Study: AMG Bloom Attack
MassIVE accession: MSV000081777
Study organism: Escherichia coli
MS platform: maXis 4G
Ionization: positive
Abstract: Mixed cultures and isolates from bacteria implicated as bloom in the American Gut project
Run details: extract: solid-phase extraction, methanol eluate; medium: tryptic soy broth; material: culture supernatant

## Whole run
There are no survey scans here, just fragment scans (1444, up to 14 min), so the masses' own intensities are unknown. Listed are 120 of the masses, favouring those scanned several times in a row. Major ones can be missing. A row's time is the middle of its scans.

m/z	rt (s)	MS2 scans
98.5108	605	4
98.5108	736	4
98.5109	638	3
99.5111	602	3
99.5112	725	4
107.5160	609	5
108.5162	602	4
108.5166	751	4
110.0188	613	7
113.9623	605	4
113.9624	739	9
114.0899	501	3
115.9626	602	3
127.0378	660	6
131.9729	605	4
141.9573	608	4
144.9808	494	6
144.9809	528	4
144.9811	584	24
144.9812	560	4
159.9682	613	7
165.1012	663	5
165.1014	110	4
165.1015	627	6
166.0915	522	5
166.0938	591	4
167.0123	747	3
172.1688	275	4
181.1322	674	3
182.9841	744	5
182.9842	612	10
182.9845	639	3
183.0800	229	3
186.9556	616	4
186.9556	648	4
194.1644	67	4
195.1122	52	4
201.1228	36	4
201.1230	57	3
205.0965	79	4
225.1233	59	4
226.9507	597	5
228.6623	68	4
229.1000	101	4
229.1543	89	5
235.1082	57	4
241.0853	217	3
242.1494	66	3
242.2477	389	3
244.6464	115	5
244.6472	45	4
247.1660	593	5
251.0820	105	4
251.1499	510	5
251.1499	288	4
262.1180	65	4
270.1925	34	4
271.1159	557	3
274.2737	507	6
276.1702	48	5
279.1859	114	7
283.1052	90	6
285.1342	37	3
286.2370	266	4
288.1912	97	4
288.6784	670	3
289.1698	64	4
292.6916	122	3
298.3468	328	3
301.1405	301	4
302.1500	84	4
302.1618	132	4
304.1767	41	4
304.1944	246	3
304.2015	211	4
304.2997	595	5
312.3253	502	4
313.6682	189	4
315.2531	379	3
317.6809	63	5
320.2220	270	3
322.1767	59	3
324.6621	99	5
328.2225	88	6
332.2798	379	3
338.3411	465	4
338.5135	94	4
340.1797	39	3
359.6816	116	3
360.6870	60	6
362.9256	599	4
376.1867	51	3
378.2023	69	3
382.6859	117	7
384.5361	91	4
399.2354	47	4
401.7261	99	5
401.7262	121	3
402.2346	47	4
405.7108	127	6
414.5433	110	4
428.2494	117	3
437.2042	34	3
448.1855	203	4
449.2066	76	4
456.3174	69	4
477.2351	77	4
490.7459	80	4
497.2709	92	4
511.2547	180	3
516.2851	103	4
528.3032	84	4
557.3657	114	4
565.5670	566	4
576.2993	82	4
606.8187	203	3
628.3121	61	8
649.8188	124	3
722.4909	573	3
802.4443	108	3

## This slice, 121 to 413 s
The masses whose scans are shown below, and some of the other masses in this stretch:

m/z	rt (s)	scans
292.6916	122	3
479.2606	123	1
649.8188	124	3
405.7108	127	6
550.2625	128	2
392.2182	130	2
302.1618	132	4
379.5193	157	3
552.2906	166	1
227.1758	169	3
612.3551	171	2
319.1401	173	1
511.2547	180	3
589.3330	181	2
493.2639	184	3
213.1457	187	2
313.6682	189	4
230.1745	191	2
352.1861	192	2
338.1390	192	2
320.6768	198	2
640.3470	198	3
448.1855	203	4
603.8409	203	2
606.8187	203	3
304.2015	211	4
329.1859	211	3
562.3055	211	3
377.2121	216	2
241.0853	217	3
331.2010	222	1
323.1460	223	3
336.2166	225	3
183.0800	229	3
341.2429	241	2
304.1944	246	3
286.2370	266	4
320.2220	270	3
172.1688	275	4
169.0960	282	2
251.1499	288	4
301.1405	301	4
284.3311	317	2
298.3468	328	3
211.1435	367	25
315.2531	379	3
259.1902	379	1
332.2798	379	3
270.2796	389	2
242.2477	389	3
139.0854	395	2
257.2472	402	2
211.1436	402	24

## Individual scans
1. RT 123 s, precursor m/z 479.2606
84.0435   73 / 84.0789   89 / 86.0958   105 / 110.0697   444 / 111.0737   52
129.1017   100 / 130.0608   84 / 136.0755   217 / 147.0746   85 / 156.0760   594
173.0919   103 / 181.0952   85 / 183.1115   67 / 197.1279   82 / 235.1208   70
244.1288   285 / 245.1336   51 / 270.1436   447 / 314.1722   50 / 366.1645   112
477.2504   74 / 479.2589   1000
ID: Tentative composition C22H35N6O6+. This ion alone may not settle the call. (p = 0.75)

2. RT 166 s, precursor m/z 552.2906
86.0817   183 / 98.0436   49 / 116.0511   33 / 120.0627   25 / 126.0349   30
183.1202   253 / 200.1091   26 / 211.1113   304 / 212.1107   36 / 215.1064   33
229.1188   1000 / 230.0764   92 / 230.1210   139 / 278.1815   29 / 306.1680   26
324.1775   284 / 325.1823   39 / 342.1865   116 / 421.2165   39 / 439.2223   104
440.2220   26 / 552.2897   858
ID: Candidate ion formulas, none certain: C31H42N3O4S+ 0.13. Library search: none.

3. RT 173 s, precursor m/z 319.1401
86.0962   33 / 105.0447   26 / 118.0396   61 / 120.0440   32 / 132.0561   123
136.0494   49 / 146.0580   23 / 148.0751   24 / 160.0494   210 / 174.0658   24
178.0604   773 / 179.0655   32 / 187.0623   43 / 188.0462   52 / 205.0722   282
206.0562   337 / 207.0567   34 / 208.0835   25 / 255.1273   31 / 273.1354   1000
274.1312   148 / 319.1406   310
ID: Assigned product ions: 273.1354 C14H17N4O2+, 206.0562 C9H8N3O3+, 205.0722 C9H9N4O2+, 178.0604 C8H8N3O2+, 160.0494 C8H6N3O+, 132.0561 C7H6N3+. Likely formula C15H18N4O4 ([M+H]+, ion C15H19N4O4+). (p = 0.98) Class: Carboxylic acids and derivatives.

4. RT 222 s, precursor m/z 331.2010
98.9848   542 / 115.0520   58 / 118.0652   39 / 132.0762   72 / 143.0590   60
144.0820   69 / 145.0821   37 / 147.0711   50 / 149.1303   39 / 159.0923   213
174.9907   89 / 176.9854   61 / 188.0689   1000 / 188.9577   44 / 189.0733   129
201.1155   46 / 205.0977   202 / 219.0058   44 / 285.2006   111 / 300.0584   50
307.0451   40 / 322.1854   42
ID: Assigned product ions: 205.0977 C11H13N2O2+, 188.0689 C11H10NO2+, 159.0923 C10H11N2+. Likely formula C19H26N2O3 ([M+H]+, ion C19H27N2O3+). (p = 0.95) Class: Carboxylic acids and derivatives.

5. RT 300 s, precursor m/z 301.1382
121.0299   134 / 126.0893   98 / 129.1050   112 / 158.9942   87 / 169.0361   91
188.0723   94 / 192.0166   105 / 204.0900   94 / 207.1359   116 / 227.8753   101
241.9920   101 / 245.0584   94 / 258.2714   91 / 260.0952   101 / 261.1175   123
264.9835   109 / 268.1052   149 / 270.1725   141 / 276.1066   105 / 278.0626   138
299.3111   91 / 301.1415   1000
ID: Tentative composition C16H22NaO4+. This scan alone may not settle the call.

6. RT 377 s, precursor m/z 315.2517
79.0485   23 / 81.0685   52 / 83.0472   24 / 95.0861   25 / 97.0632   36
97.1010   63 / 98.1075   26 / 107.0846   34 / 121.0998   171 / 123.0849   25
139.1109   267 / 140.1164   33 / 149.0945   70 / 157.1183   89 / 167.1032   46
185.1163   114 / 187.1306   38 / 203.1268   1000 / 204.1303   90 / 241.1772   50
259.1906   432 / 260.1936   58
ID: Putatively Dibutyl sebacate (C18H34O4, [M+H]+): CCCCOC(=O)CCCCCCCCC(=O)OCCCC. (Fatty Acyls)

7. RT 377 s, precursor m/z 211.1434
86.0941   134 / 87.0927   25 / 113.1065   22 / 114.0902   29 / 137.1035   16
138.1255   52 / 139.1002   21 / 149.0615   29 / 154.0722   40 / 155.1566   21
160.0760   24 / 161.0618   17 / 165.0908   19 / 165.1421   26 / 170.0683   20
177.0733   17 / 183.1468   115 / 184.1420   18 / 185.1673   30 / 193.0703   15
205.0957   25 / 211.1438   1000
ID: Neutral losses: CO to 183.1468. Tentative composition C11H19N2O2+.

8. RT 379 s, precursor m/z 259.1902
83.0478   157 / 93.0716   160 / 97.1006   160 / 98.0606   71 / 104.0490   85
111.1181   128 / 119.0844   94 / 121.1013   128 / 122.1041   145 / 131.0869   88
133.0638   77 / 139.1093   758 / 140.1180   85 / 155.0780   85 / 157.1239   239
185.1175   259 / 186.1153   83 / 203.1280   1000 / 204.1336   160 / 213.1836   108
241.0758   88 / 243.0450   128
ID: Likely formula C14H26O4 ([M+H]+, ion C14H27O4+). (p = 0.92) Class: Fatty Acyls.

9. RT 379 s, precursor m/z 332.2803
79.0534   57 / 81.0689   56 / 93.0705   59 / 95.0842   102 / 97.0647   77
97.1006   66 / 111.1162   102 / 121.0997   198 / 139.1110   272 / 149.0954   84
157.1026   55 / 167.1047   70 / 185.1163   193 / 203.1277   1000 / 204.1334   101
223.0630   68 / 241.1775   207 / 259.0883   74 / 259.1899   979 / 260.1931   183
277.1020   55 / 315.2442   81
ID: Comes out with scan 6, and together they fit one molecule, C18H34O4, as [M+H]+ there and [M+NH4]+ here. Likely Dibutyl sebacate, CCCCOC(=O)CCCCCCCCC(=O)OCCCC (C18H34O4, [M+NH4]+). (p = 0.78). Class: Fatty Acyls.
Chance of each structure for C18H34O4 [M+NH4]+: 0.78 Dibutyl sebacate, CCCCOC(=O)CCCCCCCCC(=O)OCCCC | 0.06 1-O-butyl 10-O-(2-methylpropyl) decanedioate, CCCCOC(=O)CCCCCCCCC(=O)OCC(C)C | 0.04 10-octoxy-10-oxodecanoic acid, CCCCCCCCOC(=O)CCCCCCCCC(=O)O | 0.12 something else

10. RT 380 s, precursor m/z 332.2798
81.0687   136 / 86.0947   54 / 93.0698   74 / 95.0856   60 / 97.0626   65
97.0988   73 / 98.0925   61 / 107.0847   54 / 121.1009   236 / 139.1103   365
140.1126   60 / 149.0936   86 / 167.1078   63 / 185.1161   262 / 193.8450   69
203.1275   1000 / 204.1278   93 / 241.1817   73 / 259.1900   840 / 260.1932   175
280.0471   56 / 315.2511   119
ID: Elutes with scan 6, and together they fit one molecule, C18H34O4, as [M+H]+ there and [M+NH4]+ here. Neutral losses: NH3 to 315.2511. Likely Dibutyl sebacate, CCCCOC(=O)CCCCCCCCC(=O)OCCCC (C18H34O4, [M+NH4]+). (p = 0.78). Class: Fatty Acyls.
Chance of each structure for C18H34O4 [M+NH4]+: 0.78 Dibutyl sebacate, CCCCOC(=O)CCCCCCCCC(=O)OCCCC | 0.06 1-O-butyl 10-O-(2-methylpropyl) decanedioate, CCCCOC(=O)CCCCCCCCC(=O)OCC(C)C | 0.04 10-octoxy-10-oxodecanoic acid, CCCCCCCCOC(=O)CCCCCCCCC(=O)O | 0.12 something else

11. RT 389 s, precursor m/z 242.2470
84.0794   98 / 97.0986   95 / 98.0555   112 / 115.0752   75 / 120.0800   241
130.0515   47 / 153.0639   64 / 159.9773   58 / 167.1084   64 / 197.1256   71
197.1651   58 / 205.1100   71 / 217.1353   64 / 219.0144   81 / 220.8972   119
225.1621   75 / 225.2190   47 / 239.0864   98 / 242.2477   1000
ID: Neutral losses: NH3 to 225.2190. Tentative composition C15H32NO+. This scan alone may not settle the call.

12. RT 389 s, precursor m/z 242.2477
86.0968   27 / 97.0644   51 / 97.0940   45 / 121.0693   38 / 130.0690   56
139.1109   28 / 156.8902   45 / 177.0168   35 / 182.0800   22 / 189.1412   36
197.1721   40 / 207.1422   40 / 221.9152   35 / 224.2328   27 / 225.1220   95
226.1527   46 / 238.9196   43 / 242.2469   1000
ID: Tentative composition C15H32NO+. This scan alone may not settle the call.

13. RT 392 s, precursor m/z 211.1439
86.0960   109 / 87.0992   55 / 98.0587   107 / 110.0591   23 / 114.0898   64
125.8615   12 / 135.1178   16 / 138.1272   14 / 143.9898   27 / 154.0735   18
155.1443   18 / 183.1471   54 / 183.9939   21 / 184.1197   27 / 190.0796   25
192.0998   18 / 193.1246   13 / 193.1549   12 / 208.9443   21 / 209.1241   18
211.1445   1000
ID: Neutral losses: CO to 183.1471. [M+H]+ of C11H18N2O2; a weak lead is Cyclo(proline-leucine), CC(C)CC1NC(=O)C2CCCN2C1=O or something close to it. (p = 0.63). Class: Carboxylic acids and derivatives.
Chance of each structure for C11H18N2O2 [M+H]+: 0.43 Cyclo(proline-leucine), CC(C)CC1NC(=O)C2CCCN2C1=O | 0.09 CCCCC1NC(=O)C2CCCN2C1=O | 0.48 something else

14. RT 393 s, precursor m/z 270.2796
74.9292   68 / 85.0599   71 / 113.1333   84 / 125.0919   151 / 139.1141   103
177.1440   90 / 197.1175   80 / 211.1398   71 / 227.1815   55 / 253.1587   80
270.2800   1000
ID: Tentative composition C17H36NO+. This scan alone may not settle the call.

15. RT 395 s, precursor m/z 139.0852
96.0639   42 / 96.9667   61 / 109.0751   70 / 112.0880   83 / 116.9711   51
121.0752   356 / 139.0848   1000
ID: Neutral losses: H2O to 121.0752, CH2O to 109.0751. Likely formula C7H10N2O ([M+H]+, ion C7H11N2O+). This scan alone may not settle the call. (p = 0.86).
Chance of each structure for C7H10N2O [M+H]+: 0.14 3-(2-methyl-1H-imidazol-5-yl)prop-2-en-1-ol, Cc1ncc(C=CCO)[nH]1 | 0.05 2,3,4,5-tetrahydro-1H-indazol-4-ol, OC1CC=CC2=C1CNN2 | 0.04 (5,6-dimethylpyrazin-2-yl)methanol, Cc1ncc(CO)nc1C | 0.03 (3-amino-5-methyl-4-pyridinyl)methanol, Cc1cncc(N)c1CO | 0.74 something else

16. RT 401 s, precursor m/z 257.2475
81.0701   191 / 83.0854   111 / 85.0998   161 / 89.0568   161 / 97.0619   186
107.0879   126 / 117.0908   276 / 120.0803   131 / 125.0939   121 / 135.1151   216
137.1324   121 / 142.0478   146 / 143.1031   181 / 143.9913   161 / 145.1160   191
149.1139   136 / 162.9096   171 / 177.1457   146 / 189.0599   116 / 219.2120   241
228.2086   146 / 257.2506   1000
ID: Low-mass fragments fit 85.0998 C6H13+, 83.0854 C6H11+. Candidate ion formulas, none certain: C16H33O2+ 0.24. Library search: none.

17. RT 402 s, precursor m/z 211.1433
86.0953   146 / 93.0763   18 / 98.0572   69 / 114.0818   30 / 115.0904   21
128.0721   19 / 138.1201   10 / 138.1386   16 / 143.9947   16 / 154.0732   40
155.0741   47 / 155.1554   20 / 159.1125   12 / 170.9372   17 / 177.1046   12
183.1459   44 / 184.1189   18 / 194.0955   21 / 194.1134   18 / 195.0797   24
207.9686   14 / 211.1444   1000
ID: Assigned product ions: 159.1125 C7H15N2O2+, 155.1554 C9H19N2+, 86.0953 C5H12N+. Tentative composition C11H19N2O2+.

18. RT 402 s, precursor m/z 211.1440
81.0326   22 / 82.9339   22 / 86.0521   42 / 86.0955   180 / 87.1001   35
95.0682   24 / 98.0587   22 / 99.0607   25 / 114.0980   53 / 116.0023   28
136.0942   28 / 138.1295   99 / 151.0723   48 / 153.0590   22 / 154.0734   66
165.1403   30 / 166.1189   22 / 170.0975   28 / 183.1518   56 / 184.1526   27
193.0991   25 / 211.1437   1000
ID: The ion is C11H19N2O2+.

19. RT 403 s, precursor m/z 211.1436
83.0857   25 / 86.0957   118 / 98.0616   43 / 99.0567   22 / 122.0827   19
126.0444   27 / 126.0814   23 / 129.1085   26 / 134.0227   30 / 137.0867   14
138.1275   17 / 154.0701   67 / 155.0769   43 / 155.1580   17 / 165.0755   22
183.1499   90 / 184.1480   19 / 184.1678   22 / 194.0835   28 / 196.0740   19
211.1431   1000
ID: Likely formula C11H18N2O2 ([M+H]+, ion C11H19N2O2+).

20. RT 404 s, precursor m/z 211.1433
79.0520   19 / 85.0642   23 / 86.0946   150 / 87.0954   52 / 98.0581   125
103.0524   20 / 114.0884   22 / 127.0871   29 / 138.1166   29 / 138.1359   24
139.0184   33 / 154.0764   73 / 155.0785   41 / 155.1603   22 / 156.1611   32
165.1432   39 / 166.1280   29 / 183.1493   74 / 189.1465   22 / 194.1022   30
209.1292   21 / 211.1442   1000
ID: Neutral losses: CO to 183.1493. Tentative composition C11H19N2O2+.

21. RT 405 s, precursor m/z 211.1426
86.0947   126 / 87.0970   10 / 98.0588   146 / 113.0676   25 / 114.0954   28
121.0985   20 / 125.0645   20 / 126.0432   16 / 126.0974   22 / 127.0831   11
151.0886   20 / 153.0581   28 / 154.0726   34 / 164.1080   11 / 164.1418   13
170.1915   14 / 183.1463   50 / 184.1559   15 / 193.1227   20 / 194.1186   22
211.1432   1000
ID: Neutral losses: CO to 183.1463. Tentative composition C11H19N2O2+. (p = 0.73). Class: Carboxylic acids and derivatives.
Chance of each structure for C11H18N2O2 [M+H]+: 0.10 Cyclo(proline-leucine), CC(C)CC1NC(=O)C2CCCN2C1=O | 0.03 CCCCC1NC(=O)C2CCCN2C1=O | 0.87 something else

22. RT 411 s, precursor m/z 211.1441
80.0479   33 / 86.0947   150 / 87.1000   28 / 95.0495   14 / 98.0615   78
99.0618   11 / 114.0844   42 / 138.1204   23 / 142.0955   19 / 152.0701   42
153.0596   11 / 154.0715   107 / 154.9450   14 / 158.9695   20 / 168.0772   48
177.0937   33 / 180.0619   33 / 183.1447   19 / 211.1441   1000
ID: Neutral losses: C3H9N to 152.0701. Likely formula C11H18N2O2 ([M+H]+, ion C11H19N2O2+).

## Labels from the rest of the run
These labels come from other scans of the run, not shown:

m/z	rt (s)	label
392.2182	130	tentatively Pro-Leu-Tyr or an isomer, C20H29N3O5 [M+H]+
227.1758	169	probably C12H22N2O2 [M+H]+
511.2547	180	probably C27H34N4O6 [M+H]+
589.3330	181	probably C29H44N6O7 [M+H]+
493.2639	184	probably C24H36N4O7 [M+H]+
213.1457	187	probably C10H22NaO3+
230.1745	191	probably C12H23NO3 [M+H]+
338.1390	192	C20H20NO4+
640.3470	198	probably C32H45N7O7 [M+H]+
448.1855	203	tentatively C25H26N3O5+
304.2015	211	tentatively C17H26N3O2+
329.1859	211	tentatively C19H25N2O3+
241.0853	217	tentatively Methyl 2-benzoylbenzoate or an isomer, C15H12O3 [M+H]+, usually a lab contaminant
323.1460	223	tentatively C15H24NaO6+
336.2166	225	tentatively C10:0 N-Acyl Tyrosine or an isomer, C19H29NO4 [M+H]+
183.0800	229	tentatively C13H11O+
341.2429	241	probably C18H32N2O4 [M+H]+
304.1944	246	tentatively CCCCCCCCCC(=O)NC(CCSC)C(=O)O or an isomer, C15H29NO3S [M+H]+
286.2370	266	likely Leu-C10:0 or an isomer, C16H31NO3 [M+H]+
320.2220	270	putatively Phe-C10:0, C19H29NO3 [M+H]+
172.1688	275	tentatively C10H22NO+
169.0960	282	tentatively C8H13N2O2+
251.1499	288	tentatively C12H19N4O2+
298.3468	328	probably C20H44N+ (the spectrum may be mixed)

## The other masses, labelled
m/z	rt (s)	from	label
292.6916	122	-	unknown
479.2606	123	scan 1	tentatively C22H35N6O6+
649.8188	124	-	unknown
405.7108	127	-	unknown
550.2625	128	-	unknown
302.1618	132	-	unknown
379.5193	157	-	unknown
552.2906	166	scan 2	unknown
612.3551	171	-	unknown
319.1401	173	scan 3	probably C15H18N4O4 [M+H]+
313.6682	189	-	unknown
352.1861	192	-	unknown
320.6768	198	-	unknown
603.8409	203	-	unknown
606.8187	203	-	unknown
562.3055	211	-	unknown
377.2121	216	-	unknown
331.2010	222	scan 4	probably C19H26N2O3 [M+H]+
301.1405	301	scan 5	tentatively C16H22NaO4+
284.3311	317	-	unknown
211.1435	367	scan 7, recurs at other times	tentatively C11H19N2O2+ (perhaps background, or a peak's tail)
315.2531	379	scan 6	putatively Dibutyl sebacate, C18H34O4 [M+H]+, usually a lab contaminant
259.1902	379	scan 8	probably C14H26O4 [M+H]+
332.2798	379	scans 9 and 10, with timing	probably [M+NH4]+ of the molecule that gives 315.2531 (putatively Dibutyl sebacate), usually a lab contaminant
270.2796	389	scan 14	tentatively C17H36NO+
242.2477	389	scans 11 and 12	tentatively C15H32NO+
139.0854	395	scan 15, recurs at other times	probably C7H10N2O [M+H]+ (perhaps background, or a peak's tail)
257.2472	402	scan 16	unknown
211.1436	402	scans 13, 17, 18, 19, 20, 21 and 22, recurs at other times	tentatively Cyclo(proline-leucine) or an isomer, C11H18N2O2 [M+H]+ (perhaps background, or a peak's tail)

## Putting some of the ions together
- At 379 s, 2 masses probably come from one molecule, putatively Dibutyl sebacate (C18H34O4), usually a lab contaminant: 315.2531 [M+H]+ and 332.2798 [M+NH4]+.